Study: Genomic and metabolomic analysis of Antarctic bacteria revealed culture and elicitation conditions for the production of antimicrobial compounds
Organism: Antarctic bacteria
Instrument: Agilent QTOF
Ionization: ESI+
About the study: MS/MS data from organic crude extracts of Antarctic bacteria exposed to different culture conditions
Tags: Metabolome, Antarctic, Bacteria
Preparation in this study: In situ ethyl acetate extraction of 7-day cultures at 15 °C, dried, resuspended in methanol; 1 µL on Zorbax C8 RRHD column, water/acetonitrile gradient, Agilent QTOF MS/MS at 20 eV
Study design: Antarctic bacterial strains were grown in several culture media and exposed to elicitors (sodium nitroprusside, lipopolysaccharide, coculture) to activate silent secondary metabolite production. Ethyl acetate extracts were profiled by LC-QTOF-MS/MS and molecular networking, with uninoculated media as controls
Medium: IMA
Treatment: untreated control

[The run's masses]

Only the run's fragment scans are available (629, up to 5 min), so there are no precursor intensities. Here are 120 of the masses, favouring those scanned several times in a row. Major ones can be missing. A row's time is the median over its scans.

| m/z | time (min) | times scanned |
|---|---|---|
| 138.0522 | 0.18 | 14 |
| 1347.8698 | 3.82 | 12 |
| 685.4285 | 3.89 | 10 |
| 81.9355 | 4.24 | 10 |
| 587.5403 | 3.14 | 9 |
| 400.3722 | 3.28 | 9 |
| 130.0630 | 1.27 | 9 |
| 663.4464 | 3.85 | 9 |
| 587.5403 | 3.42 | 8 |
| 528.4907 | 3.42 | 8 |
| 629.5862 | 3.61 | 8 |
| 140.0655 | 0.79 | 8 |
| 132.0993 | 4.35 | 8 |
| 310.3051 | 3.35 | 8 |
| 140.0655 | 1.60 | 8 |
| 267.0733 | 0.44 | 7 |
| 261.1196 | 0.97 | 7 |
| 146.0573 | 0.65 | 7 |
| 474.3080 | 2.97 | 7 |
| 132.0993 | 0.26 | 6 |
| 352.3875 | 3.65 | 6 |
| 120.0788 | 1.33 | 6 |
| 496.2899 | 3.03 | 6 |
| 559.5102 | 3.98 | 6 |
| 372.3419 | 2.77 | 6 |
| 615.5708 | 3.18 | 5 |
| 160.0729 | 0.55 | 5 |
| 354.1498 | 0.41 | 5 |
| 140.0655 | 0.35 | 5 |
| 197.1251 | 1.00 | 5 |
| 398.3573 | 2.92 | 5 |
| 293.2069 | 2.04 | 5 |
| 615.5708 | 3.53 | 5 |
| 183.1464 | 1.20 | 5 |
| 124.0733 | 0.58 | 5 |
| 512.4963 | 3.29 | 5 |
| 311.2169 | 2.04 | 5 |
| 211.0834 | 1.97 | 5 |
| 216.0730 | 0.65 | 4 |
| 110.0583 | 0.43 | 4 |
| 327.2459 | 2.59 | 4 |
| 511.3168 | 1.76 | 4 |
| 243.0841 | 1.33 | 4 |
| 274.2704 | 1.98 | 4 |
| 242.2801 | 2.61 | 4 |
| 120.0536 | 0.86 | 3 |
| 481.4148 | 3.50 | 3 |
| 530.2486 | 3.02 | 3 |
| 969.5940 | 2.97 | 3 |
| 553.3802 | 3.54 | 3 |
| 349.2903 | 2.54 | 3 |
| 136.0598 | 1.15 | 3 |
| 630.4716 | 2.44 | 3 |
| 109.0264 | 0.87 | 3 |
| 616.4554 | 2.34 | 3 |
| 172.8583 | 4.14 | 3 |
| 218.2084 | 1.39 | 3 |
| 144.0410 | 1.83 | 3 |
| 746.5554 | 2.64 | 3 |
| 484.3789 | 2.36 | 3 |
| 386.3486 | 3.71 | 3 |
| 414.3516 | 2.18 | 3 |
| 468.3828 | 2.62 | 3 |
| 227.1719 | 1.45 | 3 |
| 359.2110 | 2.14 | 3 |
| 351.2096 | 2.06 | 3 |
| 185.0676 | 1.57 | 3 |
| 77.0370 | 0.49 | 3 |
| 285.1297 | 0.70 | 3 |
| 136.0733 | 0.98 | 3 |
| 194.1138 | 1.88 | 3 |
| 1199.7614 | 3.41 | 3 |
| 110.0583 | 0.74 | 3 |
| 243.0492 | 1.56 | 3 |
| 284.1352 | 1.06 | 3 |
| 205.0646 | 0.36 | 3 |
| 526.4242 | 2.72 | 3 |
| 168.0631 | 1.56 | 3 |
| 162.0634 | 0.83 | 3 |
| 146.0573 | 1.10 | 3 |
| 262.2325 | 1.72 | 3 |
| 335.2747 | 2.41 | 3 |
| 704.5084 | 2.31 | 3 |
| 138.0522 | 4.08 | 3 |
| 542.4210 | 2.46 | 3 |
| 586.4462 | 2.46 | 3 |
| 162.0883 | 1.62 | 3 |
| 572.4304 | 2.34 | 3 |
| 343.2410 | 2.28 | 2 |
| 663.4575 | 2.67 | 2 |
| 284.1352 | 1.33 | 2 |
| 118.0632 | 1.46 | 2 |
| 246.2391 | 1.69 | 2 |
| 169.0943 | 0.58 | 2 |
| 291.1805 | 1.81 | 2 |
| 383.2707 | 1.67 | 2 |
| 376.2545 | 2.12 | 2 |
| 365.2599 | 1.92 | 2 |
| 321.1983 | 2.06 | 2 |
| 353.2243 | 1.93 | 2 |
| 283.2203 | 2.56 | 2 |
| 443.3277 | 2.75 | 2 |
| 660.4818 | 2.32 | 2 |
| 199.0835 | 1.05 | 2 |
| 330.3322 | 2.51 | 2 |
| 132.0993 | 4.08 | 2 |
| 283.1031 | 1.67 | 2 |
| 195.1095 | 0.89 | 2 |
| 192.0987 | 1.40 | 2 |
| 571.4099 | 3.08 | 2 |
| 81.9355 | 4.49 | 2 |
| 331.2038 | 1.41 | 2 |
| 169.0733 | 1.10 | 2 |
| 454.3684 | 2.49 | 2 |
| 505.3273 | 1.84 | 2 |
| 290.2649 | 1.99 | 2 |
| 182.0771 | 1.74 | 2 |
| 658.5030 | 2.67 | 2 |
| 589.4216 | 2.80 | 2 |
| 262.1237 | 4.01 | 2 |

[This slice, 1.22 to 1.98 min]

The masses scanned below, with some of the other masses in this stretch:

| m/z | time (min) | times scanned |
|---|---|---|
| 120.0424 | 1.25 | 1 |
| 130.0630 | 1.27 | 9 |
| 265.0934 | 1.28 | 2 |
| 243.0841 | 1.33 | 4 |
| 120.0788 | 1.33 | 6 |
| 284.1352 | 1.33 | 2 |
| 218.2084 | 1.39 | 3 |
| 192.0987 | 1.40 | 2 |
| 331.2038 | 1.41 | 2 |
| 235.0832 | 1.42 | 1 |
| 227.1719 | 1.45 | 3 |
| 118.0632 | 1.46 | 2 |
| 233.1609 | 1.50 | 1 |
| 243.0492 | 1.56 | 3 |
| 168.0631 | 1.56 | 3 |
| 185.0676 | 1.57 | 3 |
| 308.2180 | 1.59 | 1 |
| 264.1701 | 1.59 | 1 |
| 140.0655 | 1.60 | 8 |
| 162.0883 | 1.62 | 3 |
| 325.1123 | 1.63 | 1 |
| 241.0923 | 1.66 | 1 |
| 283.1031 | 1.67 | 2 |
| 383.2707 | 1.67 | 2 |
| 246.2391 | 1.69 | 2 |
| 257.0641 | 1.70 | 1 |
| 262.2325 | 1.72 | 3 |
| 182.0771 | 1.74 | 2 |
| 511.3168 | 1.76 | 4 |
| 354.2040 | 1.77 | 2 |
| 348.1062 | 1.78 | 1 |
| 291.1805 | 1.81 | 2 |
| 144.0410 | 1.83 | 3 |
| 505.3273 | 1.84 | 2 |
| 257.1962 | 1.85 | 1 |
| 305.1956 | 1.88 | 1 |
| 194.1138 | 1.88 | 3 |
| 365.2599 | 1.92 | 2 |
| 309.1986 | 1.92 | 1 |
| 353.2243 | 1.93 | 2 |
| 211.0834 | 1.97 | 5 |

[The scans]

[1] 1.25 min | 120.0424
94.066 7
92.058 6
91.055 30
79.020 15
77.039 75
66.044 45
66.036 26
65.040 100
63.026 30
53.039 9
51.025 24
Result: The ion is C5H7NNaO+. This ion alone may not settle the call. Much of the strong signal is not assigned to this ion.

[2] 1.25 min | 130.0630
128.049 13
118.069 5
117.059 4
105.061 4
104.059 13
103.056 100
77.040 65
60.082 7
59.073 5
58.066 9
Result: Low-mass fragments fit 58.066 C3H8N+.

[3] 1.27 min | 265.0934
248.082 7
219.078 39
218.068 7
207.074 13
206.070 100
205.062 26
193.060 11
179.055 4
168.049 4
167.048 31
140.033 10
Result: Best ion formula, uncertain: C16H13N2O2+. A better scan would help confirm this.
Peaks: m/z 167.048 C12H7O+
Candidates for C16H12N2O2 [M+H]+, with the chance of each: Perlolyrine, OCc1ccc(-c2nccc3c2[nH]c2ccccc23)o1, p=0.14 | other, p=0.86

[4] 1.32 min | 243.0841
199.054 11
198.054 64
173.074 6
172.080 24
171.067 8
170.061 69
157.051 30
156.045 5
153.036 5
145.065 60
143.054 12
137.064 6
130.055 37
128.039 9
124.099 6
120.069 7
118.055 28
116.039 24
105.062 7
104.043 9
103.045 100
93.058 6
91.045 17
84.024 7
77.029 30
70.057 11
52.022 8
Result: Best ion formula, uncertain: C12H11N4O2+. A better scan would help confirm this. Much of the strong signal is not assigned to this ion.

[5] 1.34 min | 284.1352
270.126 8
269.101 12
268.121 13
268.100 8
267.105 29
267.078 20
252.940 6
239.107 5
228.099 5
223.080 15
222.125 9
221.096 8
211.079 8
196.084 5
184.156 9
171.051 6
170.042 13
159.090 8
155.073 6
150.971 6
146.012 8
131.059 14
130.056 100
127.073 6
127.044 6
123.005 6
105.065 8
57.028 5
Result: The ion is C16H18N3O2+. A better scan would help confirm this. Much of the strong signal is not assigned to this ion.

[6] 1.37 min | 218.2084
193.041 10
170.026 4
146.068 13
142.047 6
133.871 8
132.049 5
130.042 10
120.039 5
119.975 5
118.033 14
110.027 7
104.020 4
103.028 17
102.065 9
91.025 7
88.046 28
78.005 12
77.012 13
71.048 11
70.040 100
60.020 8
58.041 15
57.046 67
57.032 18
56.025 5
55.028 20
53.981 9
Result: Best ion formula, uncertain: C12H28NO2+. A better scan would help confirm this. Much of the strong signal is not assigned to this ion.

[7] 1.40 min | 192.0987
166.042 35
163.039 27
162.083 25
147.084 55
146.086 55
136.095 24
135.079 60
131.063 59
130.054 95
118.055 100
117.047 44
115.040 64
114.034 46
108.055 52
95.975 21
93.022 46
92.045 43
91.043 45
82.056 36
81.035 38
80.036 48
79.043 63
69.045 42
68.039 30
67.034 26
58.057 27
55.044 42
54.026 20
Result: Low-mass fragments fit 81.035 C5H5O+, 69.045 C3H5N2+.

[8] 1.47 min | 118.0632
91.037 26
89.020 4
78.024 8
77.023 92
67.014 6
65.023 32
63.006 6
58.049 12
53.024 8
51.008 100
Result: Low-mass fragments fit 77.023 C2H5O3+.

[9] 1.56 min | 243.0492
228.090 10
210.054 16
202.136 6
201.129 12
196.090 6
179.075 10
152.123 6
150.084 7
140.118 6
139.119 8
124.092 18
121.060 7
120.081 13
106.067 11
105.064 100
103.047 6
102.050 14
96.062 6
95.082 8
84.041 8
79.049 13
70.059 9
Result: Best ion formula, uncertain: C14H8N2NaO+. This ion alone may not settle the call. Much of the strong signal is not assigned to this ion.

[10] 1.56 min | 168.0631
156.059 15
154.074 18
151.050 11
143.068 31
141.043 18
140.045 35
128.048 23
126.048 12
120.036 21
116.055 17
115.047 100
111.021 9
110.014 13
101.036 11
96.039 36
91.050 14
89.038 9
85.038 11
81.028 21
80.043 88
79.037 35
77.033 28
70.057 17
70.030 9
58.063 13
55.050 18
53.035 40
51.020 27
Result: The ion is C8H10NO3+. A better scan would help confirm this. Much of the strong signal is not assigned to this ion.

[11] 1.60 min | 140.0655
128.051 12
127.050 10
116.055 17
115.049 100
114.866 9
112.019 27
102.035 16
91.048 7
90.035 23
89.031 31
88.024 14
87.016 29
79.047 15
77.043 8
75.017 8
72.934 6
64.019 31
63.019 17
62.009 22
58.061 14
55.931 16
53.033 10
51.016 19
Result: Not annotated.

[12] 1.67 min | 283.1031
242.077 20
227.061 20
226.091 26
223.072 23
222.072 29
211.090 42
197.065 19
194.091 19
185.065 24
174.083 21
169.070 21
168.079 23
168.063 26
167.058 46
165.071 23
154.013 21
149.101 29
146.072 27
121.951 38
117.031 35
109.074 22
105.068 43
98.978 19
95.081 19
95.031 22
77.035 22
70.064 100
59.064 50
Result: Low-mass fragments fit 154.013 C6H4NO4+, 70.064 C4H8N+. Often a marker: 70.064 (proline immonium); isomers are possible.

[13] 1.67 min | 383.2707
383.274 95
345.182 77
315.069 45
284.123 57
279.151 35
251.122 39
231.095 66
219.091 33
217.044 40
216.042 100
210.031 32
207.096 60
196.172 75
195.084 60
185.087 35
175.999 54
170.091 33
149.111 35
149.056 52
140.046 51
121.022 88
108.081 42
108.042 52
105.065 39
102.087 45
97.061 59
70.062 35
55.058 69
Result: Low-mass fragments fit 108.081 C7H10N+, 105.065 C3H9N2O2+.

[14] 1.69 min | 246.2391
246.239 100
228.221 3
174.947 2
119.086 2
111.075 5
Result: The ion is C14H32NO2+. A better scan would help confirm this.

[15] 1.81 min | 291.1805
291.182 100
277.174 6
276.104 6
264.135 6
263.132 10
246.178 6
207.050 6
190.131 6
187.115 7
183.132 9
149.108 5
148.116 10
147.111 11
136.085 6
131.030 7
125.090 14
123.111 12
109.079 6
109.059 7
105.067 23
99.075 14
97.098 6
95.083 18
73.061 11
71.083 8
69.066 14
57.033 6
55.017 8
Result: Low-mass fragments fit 147.111 C6H15N2O2+, 57.033 C3H5O+, 55.017 C3H3O+.

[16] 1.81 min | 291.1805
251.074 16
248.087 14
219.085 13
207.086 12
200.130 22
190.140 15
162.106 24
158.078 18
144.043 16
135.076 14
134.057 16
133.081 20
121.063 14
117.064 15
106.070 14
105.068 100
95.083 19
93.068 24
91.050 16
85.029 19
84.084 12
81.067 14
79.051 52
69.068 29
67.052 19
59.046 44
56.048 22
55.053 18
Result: Low-mass fragments fit 117.064 C4H9N2O2+, 85.029 C4H5O2+, 69.068 C5H9+, 55.053 C4H7+.

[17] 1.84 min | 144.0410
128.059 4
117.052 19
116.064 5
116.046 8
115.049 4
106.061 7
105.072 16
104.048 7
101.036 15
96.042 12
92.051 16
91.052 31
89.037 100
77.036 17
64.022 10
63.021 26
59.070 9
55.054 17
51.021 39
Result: Neutral losses: HNCO to 101.036.

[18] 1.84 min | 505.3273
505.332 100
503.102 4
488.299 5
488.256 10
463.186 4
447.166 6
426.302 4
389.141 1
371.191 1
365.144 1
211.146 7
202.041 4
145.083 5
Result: Best ion formula, uncertain: C24H50NaO9+. This ion alone may not settle the call.

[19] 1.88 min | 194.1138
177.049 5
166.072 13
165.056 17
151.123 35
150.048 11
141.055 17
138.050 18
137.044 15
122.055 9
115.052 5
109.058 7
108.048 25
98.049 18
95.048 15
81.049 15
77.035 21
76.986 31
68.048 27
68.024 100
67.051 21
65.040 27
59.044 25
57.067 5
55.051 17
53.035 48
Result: Neutral losses: C4H8 to 138.050.

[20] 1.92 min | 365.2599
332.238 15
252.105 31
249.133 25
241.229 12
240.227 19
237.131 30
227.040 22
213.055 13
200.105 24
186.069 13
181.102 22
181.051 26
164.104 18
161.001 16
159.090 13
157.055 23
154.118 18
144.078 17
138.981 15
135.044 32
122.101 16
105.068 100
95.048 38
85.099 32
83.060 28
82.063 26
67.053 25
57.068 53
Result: Low-mass fragments fit 83.060 C4H7N2+, 57.068 C4H9+.

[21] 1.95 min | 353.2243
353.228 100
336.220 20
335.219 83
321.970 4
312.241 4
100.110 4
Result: Best ion formula, uncertain: C18H34NaO5+.
Peaks: m/z 335.219 C18H32NaO4+ | m/z 353.228 C18H34NaO5+ precursor

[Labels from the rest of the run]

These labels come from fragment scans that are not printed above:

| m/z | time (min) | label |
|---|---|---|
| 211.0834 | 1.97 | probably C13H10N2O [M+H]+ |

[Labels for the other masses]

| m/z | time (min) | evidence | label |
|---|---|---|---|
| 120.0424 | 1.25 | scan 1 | probably C5H7NNaO+ (the spectrum may be mixed) |
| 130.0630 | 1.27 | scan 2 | unassigned |
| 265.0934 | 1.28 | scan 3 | tentatively C16H13N2O2+ |
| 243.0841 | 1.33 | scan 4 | tentatively C12H11N4O2+ (the spectrum may be mixed) |
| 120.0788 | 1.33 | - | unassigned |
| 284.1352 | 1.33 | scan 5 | probably C16H18N3O2+ (the spectrum may be mixed) |
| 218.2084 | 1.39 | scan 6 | tentatively C12H28NO2+ (the spectrum may be mixed) |
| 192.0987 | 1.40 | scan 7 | unassigned |
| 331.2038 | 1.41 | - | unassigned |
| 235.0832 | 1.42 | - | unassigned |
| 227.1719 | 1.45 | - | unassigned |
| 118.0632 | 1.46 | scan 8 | unassigned |
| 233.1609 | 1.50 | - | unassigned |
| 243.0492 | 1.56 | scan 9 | tentatively C14H8N2NaO+ (the spectrum may be mixed) |
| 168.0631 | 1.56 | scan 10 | probably C8H10NO3+ (the spectrum may be mixed) |
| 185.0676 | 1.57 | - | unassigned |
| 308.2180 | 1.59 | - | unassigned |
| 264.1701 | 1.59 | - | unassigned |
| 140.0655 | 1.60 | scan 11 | unassigned |
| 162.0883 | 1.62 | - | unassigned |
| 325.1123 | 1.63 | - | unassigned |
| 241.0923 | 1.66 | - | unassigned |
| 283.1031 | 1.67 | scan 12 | unassigned |
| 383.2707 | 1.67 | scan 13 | unassigned |
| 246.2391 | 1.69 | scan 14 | probably C14H32NO2+ |
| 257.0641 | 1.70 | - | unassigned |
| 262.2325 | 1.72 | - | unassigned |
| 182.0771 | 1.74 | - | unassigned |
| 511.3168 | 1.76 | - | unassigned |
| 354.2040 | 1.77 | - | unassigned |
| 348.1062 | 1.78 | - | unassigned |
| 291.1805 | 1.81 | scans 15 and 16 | unassigned |
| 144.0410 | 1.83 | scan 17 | unassigned |
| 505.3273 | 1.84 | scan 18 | tentatively C24H50NaO9+ |
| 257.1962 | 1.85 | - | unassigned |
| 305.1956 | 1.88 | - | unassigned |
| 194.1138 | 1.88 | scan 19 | unassigned |
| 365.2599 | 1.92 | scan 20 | unassigned |
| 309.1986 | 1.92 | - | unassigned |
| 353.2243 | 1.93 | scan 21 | tentatively C18H34NaO5+ |